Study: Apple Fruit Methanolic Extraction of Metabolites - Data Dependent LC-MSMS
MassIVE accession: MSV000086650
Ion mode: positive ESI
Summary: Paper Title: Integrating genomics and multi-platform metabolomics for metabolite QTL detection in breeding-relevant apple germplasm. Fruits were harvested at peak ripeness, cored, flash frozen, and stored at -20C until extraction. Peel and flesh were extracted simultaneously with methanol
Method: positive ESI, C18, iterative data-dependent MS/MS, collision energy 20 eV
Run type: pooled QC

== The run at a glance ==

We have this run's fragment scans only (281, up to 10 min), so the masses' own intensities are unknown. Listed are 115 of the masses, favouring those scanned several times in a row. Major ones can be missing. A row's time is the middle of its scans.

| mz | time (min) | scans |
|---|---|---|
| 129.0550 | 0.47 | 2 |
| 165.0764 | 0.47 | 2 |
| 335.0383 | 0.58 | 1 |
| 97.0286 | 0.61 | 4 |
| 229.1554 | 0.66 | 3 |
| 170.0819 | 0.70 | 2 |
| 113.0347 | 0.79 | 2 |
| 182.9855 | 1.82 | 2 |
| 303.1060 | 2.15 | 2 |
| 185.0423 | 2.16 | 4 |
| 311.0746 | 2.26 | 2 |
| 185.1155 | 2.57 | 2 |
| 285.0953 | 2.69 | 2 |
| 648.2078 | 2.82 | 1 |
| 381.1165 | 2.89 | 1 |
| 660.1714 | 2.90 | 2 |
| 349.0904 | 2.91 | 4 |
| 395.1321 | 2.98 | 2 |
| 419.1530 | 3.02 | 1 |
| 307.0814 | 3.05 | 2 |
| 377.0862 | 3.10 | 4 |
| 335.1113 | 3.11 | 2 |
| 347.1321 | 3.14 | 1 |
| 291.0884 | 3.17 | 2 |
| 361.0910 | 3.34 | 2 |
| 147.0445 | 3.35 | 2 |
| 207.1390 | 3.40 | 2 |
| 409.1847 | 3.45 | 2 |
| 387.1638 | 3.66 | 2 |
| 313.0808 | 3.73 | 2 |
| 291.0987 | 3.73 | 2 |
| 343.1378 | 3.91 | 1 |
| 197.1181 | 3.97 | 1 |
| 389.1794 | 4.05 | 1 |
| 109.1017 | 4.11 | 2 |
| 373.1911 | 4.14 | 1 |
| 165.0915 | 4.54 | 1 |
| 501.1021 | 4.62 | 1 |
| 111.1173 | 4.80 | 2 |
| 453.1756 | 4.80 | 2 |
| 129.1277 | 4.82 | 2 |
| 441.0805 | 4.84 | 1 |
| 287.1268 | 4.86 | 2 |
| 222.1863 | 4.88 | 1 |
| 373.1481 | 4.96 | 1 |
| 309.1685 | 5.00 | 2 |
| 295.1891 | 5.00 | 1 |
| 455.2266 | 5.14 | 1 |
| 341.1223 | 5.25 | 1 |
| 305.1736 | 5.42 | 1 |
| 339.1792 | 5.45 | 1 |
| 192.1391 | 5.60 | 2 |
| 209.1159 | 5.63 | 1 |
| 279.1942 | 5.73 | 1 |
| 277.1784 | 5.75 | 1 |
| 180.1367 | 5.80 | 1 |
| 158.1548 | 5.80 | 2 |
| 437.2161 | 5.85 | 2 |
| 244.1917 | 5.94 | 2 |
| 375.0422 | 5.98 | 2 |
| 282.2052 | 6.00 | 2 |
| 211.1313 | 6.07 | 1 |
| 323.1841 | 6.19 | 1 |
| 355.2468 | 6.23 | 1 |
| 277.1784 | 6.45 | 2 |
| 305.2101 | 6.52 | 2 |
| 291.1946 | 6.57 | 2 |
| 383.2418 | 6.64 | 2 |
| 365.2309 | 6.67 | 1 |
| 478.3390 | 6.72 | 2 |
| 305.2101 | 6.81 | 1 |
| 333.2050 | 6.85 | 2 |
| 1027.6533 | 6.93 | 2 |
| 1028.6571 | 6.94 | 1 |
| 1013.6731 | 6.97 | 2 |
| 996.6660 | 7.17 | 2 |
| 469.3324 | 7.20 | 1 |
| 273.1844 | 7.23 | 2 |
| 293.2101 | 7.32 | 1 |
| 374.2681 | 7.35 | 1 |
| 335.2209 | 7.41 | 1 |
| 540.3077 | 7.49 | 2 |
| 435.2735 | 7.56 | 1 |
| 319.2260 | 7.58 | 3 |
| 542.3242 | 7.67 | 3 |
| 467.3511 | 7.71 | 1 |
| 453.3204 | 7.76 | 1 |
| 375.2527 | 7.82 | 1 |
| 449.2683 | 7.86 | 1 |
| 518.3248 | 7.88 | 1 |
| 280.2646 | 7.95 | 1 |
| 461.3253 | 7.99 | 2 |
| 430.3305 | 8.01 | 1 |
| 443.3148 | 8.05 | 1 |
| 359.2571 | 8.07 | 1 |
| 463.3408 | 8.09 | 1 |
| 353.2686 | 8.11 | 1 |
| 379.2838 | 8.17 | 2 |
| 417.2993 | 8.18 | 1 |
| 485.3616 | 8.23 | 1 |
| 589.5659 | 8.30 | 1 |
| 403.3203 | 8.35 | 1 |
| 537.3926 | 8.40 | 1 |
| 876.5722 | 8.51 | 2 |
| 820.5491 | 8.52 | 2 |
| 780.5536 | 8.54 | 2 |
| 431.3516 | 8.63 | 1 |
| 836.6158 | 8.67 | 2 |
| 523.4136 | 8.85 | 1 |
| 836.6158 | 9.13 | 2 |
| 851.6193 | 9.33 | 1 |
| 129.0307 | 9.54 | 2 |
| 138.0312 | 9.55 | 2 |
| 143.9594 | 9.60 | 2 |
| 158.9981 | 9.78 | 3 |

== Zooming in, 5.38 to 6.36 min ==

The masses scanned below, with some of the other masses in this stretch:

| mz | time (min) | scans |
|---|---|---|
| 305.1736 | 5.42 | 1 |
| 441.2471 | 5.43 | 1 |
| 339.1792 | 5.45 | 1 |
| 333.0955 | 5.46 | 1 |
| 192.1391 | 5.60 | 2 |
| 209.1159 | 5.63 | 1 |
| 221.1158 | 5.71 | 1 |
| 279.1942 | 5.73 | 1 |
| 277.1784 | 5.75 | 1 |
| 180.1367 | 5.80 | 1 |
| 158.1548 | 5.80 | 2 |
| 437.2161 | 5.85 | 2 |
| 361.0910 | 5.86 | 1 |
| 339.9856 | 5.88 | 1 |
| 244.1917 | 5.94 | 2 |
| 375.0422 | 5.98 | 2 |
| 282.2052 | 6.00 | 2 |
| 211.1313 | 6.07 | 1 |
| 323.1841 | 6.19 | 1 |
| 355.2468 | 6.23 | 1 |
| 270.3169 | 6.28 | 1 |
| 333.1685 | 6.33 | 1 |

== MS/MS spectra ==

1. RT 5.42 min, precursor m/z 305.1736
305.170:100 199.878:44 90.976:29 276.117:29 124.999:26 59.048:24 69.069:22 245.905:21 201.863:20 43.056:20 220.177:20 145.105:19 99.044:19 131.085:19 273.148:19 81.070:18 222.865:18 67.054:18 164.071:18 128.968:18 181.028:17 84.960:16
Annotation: Mass differences fit CH4O to 273.148. By mass alone: 131.085 C10H11+, 81.070 C6H9+, 69.069 C5H9+, 67.054 C5H7+, 59.048 C3H7O+.

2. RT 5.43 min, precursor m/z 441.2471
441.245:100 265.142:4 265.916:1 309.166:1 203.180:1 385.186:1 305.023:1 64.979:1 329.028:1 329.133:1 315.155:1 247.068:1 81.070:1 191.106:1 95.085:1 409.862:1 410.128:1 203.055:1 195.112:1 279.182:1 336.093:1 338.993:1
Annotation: By mass alone: 95.085 C7H11+, 81.070 C6H9+.

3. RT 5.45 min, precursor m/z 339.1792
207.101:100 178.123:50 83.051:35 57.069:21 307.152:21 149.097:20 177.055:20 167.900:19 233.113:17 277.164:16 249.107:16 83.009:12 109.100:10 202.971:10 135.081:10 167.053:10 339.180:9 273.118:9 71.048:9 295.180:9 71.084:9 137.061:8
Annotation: Mass differences fit CH4O to 307.152. Ion formula probably C16H28NaO6+. Confidence 0.56.

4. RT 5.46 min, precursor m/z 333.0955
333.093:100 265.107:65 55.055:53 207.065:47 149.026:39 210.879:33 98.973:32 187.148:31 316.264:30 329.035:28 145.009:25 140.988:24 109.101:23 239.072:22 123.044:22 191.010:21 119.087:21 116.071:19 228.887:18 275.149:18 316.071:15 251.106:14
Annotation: By mass alone: 116.071 C5H10NO2+, 109.101 C8H13+, 55.055 C4H7+.

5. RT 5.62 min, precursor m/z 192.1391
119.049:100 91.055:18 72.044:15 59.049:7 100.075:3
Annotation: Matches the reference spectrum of DEET. Formula C12H17NO, ion [M+H]+, structure CCN(CC)C(=O)c1cccc(C)c1.

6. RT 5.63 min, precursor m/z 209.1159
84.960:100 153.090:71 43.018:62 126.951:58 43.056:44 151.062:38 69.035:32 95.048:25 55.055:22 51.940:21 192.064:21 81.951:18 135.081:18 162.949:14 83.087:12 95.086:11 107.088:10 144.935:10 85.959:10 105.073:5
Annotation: Ion formula probably C10H18NaO3+. The call may need more than this one scan.

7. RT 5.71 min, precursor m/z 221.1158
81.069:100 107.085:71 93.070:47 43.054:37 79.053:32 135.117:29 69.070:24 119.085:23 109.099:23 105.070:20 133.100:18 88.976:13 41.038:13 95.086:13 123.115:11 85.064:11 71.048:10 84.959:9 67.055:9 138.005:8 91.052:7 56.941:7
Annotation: Ion formula probably C11H18NaO3+. Confidence 0.53.

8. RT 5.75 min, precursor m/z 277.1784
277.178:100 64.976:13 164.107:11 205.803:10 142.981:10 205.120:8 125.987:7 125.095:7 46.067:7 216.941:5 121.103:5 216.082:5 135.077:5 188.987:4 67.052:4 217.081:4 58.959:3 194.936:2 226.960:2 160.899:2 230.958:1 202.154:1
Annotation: Ion formula probably C15H26NaO3+.

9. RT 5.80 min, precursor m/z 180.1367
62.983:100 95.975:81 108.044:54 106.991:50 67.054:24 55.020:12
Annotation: Composition C9H19NNaO+; not identified further. This ion alone may not settle the call. Some main peaks are unassigned, so the spectrum may be mixed.

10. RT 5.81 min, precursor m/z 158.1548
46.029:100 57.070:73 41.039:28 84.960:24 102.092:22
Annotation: Fragment formulas: 57.070 C4H9+, 46.029 CH4NO+. C9H20NO+; most likely C9H19NO as [M+H]+. No structure assigned. Confidence 0.99.

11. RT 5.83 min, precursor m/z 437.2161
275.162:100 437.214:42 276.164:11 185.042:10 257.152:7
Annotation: C21H34NaO8+; most likely C21H34O8 as [M+Na]+. No structure assigned. Confidence 0.97.

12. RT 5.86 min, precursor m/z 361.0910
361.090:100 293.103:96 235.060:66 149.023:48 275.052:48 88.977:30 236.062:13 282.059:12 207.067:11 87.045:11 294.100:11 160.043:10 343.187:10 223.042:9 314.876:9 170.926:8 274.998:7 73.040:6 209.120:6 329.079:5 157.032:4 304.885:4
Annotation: Fragment formulas: 293.103 C15H17O6+, 235.060 C12H11O5+, 149.023 C8H5O3+. Ion formula probably C16H18NaO8+. Confidence 0.80.
Candidates for C16H18O8 [M+Na]+, with the chance of each: bis(2-acetyloxyethyl) benzene-1,2-dicarboxylate, CC(=O)OCCOC(=O)c1ccccc1C(=O)OCCOC(C)=O 32%; bis(2-ethoxy-2-oxoethyl) benzene-1,4-dicarboxylate, CCOC(=O)COC(=O)c1ccc(C(=O)OCC(=O)OCC)cc1 12%; bis(1-methoxy-1-oxopropan-2-yl) benzene-1,2-dicarboxylate, COC(=O)C(C)OC(=O)c1ccccc1C(=O)OC(C)C(=O)OC 5%; bis(2-ethoxy-2-oxoethyl) benzene-1,2-dicarboxylate, CCOC(=O)COC(=O)c1ccccc1C(=O)OCC(=O)OCC 3%; other 48%

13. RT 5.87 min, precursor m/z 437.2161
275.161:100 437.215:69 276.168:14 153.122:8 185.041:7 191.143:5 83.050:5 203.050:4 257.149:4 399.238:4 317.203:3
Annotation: C21H34NaO8+; most likely C21H34O8 as [M+Na]+. No structure assigned. Confidence 0.93.

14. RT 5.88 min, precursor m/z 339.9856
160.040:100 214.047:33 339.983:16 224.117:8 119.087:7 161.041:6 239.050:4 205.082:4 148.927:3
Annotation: Composition C11H12NNaO4PS2+; not identified further.

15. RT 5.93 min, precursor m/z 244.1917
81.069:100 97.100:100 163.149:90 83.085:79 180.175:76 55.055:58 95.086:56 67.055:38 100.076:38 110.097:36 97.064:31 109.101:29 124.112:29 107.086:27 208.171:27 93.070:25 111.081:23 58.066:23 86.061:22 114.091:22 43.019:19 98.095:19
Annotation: Peaks explained: 180.175 C12H22N+, 163.149 C12H19+, 97.100 C7H13+, 83.085 C6H11+, 81.069 C6H9+, 55.055 C4H7+. Level 3: related to the [M+H]+ ion of Brassylic acid, O=C(O)CCCCCCCCCCCC(=O)O, with +HN -O (-0.9840 Da). Ion C13H26NO3+, neutral C13H25NO3. Suggests O replaced by NH (such as acid to amide). The scaffold is a hypothesis.

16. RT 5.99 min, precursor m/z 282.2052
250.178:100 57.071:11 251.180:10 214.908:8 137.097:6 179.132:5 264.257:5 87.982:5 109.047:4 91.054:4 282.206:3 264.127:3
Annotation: Mass differences fit CH4O to 250.178. By mass alone: 57.071 C4H9+.

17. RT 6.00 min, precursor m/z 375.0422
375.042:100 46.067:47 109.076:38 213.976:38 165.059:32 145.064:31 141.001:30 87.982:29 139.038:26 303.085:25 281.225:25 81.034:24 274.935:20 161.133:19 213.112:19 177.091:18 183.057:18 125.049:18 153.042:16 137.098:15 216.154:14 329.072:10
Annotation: By mass alone: 161.133 C12H17+, 109.076 C6H9N2+, 81.034 C5H5O+.

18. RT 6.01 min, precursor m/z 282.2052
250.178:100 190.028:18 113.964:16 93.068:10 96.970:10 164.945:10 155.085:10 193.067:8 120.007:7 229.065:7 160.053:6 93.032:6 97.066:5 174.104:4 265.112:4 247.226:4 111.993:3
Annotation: Mass differences fit CH4O to 250.178.

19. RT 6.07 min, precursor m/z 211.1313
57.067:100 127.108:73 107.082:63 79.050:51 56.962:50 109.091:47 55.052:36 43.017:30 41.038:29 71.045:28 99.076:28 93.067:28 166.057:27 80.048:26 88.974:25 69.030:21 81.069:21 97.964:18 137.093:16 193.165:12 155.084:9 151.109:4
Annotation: By mass alone: 43.017 C2H3O+.

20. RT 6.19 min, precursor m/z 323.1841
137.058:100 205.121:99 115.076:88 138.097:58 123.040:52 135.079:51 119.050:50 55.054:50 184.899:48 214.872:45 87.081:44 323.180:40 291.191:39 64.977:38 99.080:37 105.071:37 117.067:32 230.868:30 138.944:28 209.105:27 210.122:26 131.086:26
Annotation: By mass alone: 131.086 C10H11+, 115.076 C6H11O2+, 105.071 C8H9+, 87.081 C5H11O+, 55.054 C4H7+.

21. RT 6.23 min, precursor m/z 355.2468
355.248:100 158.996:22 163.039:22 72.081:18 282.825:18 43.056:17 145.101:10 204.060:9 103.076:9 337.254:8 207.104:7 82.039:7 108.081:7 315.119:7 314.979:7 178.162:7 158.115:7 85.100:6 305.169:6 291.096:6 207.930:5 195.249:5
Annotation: By mass alone: 145.101 C11H13+, 108.081 C7H10N+, 103.076 C5H11O2+, 82.039 C3H4N3+, 72.081 C4H10N+.

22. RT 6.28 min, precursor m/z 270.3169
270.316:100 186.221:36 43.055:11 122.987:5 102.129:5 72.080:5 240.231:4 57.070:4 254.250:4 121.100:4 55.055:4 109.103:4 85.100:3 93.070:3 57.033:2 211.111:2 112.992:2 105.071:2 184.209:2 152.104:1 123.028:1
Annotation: Fragments: 186.221 C12H28N+, 102.129 C6H16N+, 72.080 C4H10N+, 43.055 C3H7+. Ion formula probably C18H40N+. Confidence 0.89.

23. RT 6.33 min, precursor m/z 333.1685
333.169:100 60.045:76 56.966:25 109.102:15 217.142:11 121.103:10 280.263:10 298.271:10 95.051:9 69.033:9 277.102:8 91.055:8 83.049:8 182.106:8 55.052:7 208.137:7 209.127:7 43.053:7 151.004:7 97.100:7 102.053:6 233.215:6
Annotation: By mass alone: 109.102 C8H13+, 91.055 C7H7+, 60.045 C2H6NO+.

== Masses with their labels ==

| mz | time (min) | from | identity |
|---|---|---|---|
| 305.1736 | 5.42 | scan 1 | unknown |
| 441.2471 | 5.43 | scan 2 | unknown |
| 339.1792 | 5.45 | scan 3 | tentatively C16H28NaO6+ |
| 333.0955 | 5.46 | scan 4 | unknown |
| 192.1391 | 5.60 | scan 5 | putatively DEET, C12H17NO [M+H]+ |
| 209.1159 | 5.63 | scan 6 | tentatively C10H18NaO3+ |
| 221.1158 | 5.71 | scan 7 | tentatively C11H18NaO3+ |
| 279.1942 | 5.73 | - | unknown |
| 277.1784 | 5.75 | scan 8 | tentatively C15H26NaO3+ |
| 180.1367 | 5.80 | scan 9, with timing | probably [M+Na]+ of the molecule that gives 158.1548 (C9H19NO) |
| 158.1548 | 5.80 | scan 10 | probably C9H19NO [M+H]+ |
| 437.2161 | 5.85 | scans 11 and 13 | probably C21H34O8 [M+Na]+ |
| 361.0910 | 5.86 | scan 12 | tentatively C16H18NaO8+ |
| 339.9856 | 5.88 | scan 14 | probably C11H12NNaO4PS2+ |
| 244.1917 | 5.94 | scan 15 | probably C13H25NO3 [M+H]+ |
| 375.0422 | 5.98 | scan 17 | unknown |
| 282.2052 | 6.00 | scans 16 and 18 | unknown |
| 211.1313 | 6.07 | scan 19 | unknown |
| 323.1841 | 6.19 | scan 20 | unknown |
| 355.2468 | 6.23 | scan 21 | unknown |
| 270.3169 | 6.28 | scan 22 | tentatively C18H40N+ |
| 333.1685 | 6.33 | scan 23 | unknown |

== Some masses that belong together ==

- At 5.80 min, 2 masses probably come from one molecule, C9H19NO: 158.1548 [M+H]+ and 180.1367 [M+Na]+.